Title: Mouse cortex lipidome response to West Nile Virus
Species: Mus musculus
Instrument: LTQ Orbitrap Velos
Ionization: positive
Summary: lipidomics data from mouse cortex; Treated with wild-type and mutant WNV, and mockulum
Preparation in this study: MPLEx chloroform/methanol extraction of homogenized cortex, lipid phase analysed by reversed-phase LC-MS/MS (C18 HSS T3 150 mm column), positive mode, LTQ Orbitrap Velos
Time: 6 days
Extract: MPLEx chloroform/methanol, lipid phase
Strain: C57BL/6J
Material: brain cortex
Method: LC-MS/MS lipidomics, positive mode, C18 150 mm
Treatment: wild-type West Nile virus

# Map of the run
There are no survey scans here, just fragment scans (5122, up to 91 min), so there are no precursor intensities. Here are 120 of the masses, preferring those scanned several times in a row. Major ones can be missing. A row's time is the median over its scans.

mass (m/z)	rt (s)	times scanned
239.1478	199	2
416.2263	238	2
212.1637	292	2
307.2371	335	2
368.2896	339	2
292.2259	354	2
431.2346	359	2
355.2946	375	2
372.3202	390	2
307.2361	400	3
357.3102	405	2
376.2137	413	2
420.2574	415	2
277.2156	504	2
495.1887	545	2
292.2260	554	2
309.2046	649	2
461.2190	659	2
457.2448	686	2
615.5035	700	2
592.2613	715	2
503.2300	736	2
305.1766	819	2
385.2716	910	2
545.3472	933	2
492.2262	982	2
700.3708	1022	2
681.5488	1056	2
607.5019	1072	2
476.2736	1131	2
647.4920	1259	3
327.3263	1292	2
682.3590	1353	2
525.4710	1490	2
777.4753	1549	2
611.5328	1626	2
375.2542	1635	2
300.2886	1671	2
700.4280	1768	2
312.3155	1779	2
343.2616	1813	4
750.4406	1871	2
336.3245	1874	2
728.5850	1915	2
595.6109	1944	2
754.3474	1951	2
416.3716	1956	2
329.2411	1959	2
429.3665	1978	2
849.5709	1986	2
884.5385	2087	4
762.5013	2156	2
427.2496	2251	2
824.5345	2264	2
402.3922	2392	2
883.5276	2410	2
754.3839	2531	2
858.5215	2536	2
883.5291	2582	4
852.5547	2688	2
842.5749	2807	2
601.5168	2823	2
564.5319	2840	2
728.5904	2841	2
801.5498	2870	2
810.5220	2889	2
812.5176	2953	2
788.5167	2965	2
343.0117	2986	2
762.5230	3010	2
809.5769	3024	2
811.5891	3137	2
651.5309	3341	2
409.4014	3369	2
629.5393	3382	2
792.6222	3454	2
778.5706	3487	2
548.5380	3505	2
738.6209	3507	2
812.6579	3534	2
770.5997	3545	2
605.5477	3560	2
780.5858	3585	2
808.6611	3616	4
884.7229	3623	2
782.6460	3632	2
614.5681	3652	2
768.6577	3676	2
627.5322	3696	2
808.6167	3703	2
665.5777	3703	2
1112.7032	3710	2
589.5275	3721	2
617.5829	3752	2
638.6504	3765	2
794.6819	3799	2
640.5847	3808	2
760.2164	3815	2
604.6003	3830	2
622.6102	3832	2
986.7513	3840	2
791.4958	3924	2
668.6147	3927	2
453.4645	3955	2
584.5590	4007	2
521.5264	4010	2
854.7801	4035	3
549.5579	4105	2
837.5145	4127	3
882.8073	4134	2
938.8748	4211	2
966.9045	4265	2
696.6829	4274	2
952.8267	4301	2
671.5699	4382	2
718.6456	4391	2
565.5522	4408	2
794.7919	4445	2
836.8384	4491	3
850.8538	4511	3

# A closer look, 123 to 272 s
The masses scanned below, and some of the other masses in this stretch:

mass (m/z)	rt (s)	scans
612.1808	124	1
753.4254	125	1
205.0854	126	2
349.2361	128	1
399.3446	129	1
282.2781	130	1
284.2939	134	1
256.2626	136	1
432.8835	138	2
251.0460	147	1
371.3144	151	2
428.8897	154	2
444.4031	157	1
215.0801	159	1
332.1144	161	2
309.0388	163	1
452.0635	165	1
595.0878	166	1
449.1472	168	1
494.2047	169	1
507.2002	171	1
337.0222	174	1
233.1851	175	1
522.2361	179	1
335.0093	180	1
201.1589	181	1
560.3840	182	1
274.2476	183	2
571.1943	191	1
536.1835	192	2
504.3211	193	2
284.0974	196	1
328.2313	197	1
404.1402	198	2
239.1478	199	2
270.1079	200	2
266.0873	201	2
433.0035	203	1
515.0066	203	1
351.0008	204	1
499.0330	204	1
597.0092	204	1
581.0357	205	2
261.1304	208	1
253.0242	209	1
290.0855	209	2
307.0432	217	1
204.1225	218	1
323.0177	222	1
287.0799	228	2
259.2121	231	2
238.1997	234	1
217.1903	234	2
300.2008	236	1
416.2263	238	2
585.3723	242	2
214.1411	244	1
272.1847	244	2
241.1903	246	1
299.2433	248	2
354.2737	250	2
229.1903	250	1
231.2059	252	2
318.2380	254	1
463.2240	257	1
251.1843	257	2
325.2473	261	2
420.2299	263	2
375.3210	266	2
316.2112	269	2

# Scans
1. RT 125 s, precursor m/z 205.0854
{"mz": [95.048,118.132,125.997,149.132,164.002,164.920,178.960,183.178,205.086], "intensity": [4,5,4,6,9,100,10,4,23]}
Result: Reads as inorganic or metal-containing ion. This scan alone may not settle the call. Confidence 0.78.

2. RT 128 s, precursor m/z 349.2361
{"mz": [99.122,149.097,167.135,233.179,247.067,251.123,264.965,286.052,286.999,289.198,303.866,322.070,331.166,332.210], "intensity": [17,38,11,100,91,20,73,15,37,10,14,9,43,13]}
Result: Tentative composition C21H33O4+. This scan alone may not settle the call. Some main peaks are unassigned, so the spectrum may be mixed.

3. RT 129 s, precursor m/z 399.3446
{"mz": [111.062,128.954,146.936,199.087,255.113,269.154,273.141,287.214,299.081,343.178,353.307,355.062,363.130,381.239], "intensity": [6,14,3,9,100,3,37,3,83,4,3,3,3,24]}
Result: Composition C24H47O4+; not identified further. This scan alone may not settle the call. Some main peaks are unassigned, so the spectrum may be mixed.

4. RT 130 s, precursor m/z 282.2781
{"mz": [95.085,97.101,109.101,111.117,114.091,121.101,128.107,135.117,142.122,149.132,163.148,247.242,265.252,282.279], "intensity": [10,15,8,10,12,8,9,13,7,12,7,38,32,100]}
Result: A weak lead: FA 18:1 amide, C18H35NO, [M+H]+. Confidence 0.53.
Fragment ions: 95.085: C7H11+ | 97.101: C7H13+ | 109.101: C8H13+ | 111.117: C8H15+ | 114.091: C6H12NO+ | 121.101: C9H13+ | 128.107: C7H14NO+ | 135.117: C10H15+ | 142.122: C8H16NO+ | 149.132: C11H17+ | 247.242: C18H31+ | 265.252: C18H33O+ | 282.279: precursor

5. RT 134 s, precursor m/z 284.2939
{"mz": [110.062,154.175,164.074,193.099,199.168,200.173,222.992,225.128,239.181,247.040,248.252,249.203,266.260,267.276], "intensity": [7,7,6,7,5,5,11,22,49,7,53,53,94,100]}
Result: Tentative composition C18H38NO+.

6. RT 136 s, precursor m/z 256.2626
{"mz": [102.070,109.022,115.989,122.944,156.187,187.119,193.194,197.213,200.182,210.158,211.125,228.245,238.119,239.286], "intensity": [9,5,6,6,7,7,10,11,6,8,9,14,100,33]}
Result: Tentative composition C16H34NO+.

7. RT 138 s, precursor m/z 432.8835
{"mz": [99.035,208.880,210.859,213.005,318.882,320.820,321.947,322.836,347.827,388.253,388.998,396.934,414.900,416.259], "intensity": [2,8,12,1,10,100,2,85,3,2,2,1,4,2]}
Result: Reads as inorganic or metal-containing ion. Confidence 0.65.

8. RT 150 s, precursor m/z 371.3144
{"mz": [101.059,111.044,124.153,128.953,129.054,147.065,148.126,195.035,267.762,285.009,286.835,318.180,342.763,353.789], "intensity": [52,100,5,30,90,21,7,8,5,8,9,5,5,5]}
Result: Tentatively Di(2-ethylhexyl) adipate, CCCCC(CC)COC(=O)CCCCC(=O)OCC(CC)CCCC (C22H42O4, [M+H]+). Confidence 0.68. Likely class: Fatty Acyls. This scan alone may not settle the call.
Ranked candidates for C22H42O4 [M+H]+: Di(2-ethylhexyl) adipate, CCCCC(CC)COC(=O)CCCCC(=O)OCC(CC)CCCC, p=0.68 | Dioctyl adipate, CCCCCCCCOC(=O)CCCCC(=O)OCCCCCCCC, p=0.06 | none of these, p=0.26
Fragment ions: 101.059: C5H9O2+ | 111.044: C6H7O2+ | 129.054: C6H9O3+ | 147.065: C6H11O4+

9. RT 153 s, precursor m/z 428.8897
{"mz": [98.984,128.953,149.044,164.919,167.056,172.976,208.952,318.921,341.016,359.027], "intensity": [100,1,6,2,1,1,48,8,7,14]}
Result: Composition C9H16Cl6O4P+; not identified further.

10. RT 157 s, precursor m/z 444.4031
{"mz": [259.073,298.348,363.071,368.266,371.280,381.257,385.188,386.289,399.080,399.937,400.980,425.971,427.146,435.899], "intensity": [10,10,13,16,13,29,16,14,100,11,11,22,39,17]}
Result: Tentative composition C26H54NO4+. Another ion of the same compound would help confirm this. Some main peaks are unassigned, so the spectrum may be mixed.

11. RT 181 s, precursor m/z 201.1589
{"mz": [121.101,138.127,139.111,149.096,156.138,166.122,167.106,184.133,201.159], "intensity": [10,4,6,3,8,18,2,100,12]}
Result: [M+H]+ of C10H20N2O2; a weak lead is decanediamide, NC(=O)CCCCCCCCC(N)=O or something close to it. Confidence 0.50.
Ranked candidates for C10H20N2O2 [M+H]+: decanediamide, NC(=O)CCCCCCCCC(N)=O, p=0.38 | 2-methylnonanediamide, CC(CCCCCCC(N)=O)C(N)=O, p=0.03 | none of these, p=0.59
Fragment ions: 121.101: C9H13+ | 139.111: C9H15O+ | 156.138: C9H18NO+ | 166.122: C10H16NO+ | 184.133: C10H18NO2+ | 201.159: precursor

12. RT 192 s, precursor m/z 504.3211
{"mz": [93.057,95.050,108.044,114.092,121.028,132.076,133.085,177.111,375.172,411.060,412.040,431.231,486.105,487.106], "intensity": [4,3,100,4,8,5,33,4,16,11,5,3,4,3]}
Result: Low-mass fragments fit 133.085 C6H13O3+, 108.044 C6H6NO+. Possible markers: 133.085 (polyethylene glycol unit). Formula: undetermined. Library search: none.

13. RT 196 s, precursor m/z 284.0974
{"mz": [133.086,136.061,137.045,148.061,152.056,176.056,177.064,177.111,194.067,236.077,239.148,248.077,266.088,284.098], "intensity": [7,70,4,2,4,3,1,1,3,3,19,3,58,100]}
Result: Ion C10H14N5O5+, likely [M+H]+ of C10H13N5O5; structure open. Confidence 0.87.
Fragment ions: 136.061: C5H6N5+ | 137.045: C5H5N4O+ | 152.056: C5H6N5O+ | 236.077: C9H10N5O3+ | 266.088: C10H12N5O4+ | 284.098: precursor

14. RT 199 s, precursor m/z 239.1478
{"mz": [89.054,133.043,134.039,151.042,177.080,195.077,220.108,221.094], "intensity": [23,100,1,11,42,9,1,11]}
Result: Composition C10H23O6+; not identified further. This scan alone may not settle the call. Some main peaks are unassigned, so the spectrum may be mixed.

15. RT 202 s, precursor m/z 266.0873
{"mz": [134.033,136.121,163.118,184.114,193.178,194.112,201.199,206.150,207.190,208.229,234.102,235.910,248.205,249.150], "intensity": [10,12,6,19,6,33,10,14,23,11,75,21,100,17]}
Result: Composition C10H12N5O4+; not identified further. This scan alone may not settle the call. Some main peaks are unassigned, so the spectrum may be mixed.

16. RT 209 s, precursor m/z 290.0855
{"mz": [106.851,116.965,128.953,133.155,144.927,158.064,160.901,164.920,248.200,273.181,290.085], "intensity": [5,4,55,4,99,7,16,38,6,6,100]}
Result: Reads as inorganic or metal-containing ion. Confidence 0.80.

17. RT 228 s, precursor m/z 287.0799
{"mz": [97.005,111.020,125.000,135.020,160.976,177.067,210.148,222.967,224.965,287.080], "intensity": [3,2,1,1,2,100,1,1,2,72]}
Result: Tentative composition C9H21O6P2+. Confidence 0.67.
Ranked candidates for C9H20O6P2 [M+H]+: CCC1(COP(C)(=O)OC)COP(C)(=O)OC1, p=0.29 | none of these, p=0.71
Fragment ions: 177.067: C7H14O3P+ | 287.080: precursor

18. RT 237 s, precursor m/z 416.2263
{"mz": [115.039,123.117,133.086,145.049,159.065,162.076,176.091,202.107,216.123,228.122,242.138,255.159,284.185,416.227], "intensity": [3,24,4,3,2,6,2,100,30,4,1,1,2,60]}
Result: Ion C20H34NO8+, likely [M+H]+ of C20H33NO8; structure open. Confidence 0.93.
Ranked candidates for C20H33NO8 [M+H]+: COC(=O)CCC(=O)OC1CC(C)(C)N(CCOC(=O)CCC(=O)O)C(C)(C)C1 (in silico), p=0.21 | none of these, p=0.79
Fragment ions: 123.117: C9H15+ | 162.076: C6H12NO4+ | 202.107: C9H16NO4+ | 216.123: C10H18NO4+ | 228.122: C11H18NO4+ | 416.227: precursor

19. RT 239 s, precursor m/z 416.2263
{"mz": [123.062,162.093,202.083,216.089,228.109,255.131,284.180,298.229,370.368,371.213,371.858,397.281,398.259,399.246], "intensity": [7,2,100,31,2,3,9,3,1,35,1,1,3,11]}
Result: Composition C20H34NO8+; not identified further. This scan alone may not settle the call. Confidence 0.93.

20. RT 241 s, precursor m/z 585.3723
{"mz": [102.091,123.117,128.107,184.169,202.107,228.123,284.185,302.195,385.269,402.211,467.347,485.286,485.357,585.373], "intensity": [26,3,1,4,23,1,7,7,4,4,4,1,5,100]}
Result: Ion C30H53N2O9+, likely [M+H]+ of C30H52N2O9; structure open. Confidence 0.72.
Fragment ions: 102.091: C5H12NO+ | 123.117: C9H15+ | 128.107: C7H14NO+ | 184.169: C11H22NO+ | 202.107: C9H16NO4+ | 284.185: C15H26NO4+ | 302.195: C15H28NO5+ | 385.269: C20H37N2O5+ | 402.211: C19H32NO8+ | 467.347: C26H47N2O5+ | 485.286: C24H41N2O8+ | 485.357: C26H49N2O6+ | 585.373: precursor

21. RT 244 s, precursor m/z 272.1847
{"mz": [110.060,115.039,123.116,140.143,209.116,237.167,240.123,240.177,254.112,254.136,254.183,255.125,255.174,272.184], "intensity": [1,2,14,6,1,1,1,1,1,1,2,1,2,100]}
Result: Mass differences fit C5H8O4 to 140.143. Low-mass fragments fit 140.143 C9H18N+, 123.116 C9H15+, 115.039 C5H7O3+, 110.060 C6H8NO+. Ranked ion formulas (unconfirmed): C14H26NO4+, score 0.21. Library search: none.

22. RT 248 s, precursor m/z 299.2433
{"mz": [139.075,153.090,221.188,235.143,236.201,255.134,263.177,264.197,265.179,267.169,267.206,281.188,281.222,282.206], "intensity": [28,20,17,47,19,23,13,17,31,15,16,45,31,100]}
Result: Formula: undetermined. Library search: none.

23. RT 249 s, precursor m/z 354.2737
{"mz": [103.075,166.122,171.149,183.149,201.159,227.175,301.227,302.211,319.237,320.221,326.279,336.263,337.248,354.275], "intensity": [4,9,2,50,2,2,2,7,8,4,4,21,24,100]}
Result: Ion C19H36N3O3+, likely [M+H]+ of C19H35N3O3; structure open. Confidence 0.86.
Fragment ions: 103.075: C5H11O2+ | 166.122: C10H16NO+ | 171.149: C9H19N2O+ | 183.149: C10H19N2O+ | 201.159: C10H21N2O2+ | 301.227: C19H29N2O+ | 319.237: C19H31N2O2+ | 326.279: C18H36N3O2+ | 336.263: C19H34N3O2+ | 337.248: C19H33N2O3+ | 354.275: precursor

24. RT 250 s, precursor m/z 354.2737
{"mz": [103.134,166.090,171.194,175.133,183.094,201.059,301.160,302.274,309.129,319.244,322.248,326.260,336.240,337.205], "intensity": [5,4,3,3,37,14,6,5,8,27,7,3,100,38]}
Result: Composition C19H36N3O3+; not identified further. This scan alone may not settle the call.

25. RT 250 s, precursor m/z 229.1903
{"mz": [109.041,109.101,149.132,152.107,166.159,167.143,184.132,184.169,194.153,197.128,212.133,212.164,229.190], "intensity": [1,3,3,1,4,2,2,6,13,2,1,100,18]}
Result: Composition C12H25N2O2+; not identified further. Confidence 1.00.
Ranked candidates: Dodecanediamide, NC(=O)CCCCCCCCCCC(N)=O as [M+H]+, p=0.44 | 2,9-dimethyldecanediamide, CC(CCCCCCC(C)C(N)=O)C(N)=O as [M+H]+, p=0.06 | azacyclotridecane-2,13-dione, O=C1CCCCCCCCCCC(=O)N1 as [M+NH4]+, p=0.04 | none of these, p=0.46
Fragment ions: 166.159: C11H20N+ | 184.169: C11H22NO+ | 194.153: C12H20NO+ | 212.164: C12H22NO2+ | 229.190: precursor

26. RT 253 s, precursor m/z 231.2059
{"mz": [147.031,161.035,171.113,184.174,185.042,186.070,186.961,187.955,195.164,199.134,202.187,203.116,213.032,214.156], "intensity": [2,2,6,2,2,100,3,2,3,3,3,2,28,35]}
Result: Composition C12H27N2O2+; not identified further. This scan alone may not settle the call. Some main peaks are unassigned, so the spectrum may be mixed.

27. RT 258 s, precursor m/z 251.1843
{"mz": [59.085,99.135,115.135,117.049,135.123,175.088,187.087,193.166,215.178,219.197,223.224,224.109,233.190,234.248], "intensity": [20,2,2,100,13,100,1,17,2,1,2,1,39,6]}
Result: Tentative composition C12H27O5+. This scan alone may not settle the call. Some main peaks are unassigned, so the spectrum may be mixed.

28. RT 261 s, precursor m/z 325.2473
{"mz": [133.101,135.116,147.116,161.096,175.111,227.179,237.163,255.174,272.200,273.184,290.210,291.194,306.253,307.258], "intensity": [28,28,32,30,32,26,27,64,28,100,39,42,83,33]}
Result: Tentative composition C18H33N2O3+. This spectrum alone may not be enough to confirm it. Confidence 0.58.
Fragment ions: 133.101: C10H13+ | 135.116: C10H15+ | 147.116: C11H15+ | 161.096: C11H13O+ | 175.111: C12H15O+ | 227.179: C17H23+ | 272.200: C18H26NO+ | 290.210: C18H28NO2+

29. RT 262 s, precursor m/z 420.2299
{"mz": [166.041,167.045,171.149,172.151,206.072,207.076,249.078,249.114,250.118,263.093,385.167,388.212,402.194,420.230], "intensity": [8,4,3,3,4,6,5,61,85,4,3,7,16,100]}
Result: Ranked ion formulas (unconfirmed): C22H34N3O3S+, score 0.29. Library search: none.

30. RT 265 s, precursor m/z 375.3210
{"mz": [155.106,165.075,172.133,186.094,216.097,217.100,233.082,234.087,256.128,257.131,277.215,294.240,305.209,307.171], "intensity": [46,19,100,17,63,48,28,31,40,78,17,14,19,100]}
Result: Formula: undetermined. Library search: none.

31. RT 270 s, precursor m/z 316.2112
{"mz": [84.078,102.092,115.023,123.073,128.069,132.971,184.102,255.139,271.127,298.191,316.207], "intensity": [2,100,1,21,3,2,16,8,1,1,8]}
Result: Tentative composition C16H30NO5+. This scan alone may not settle the call. Confidence 0.80.
Ranked candidates for C16H26O5 [M+NH4]+: Artemether, COC1OC2OC3(C)CCC4C(C)CCC(C1C)C24OO3, p=0.21 | none of these, p=0.79
Fragment ions: 102.092: C5H12NO+ | 316.207: precursor

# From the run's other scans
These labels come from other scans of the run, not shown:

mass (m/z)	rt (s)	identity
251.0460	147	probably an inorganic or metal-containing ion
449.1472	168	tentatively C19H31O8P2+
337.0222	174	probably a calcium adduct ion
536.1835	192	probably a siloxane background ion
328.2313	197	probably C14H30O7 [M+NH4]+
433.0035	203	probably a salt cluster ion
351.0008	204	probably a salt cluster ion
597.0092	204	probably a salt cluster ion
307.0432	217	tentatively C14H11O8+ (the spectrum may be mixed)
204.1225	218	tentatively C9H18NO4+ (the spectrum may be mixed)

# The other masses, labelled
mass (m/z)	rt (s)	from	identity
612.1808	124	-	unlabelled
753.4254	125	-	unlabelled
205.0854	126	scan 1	probably an inorganic or metal-containing ion
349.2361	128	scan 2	tentatively C21H33O4+ (the spectrum may be mixed)
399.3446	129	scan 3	probably C24H47O4+ (the spectrum may be mixed)
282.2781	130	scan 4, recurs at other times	tentatively FA 18:1 amide, C18H35NO [M+H]+, usually a lab contaminant (perhaps background, or a peak's tail)
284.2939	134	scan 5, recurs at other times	tentatively C18H38NO+ (perhaps background, or a peak's tail)
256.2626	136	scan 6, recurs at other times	tentatively C16H34NO+ (perhaps background, or a peak's tail)
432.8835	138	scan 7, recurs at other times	probably an inorganic or metal-containing ion (perhaps background, or a peak's tail)
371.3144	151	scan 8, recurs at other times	tentatively Di(2-ethylhexyl) adipate, C22H42O4 [M+H]+, usually a lab contaminant (perhaps background, or a peak's tail)
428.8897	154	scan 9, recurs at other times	probably C9H16Cl6O4P+ (perhaps background, or a peak's tail)
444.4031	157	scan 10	tentatively C26H54NO4+ (the spectrum may be mixed)
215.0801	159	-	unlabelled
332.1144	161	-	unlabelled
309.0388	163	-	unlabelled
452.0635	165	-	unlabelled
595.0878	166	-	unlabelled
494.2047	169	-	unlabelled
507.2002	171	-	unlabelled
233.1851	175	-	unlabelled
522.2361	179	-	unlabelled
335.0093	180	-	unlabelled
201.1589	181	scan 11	tentatively decanediamide or an isomer, C10H20N2O2 [M+H]+
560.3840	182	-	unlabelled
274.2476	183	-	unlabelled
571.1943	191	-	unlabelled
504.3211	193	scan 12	unlabelled
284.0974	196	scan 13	probably C10H13N5O5 [M+H]+
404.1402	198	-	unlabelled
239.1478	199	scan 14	probably C10H23O6+ (the spectrum may be mixed)
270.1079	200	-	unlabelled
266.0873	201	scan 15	probably C10H12N5O4+ (the spectrum may be mixed)
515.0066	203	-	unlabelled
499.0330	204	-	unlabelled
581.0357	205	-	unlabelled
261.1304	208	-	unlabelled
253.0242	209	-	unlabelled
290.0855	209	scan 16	probably an inorganic or metal-containing ion
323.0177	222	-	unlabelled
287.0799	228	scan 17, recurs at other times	tentatively C9H21O6P2+ (perhaps background, or a peak's tail)
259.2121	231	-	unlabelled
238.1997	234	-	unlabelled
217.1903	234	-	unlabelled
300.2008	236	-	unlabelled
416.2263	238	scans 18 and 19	probably C20H33NO8 [M+H]+
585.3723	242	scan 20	probably C30H52N2O9 [M+H]+
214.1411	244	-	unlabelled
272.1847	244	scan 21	unlabelled
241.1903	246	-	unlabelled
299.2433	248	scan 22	unlabelled
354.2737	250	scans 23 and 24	probably C19H35N3O3 [M+H]+
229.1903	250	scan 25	C12H25N2O2+
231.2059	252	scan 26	probably C12H27N2O2+ (the spectrum may be mixed)
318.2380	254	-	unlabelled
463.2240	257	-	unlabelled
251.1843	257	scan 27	tentatively C12H27O5+ (the spectrum may be mixed)
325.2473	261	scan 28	tentatively C18H33N2O3+
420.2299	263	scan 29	unlabelled
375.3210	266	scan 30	unlabelled
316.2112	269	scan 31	tentatively C16H30NO5+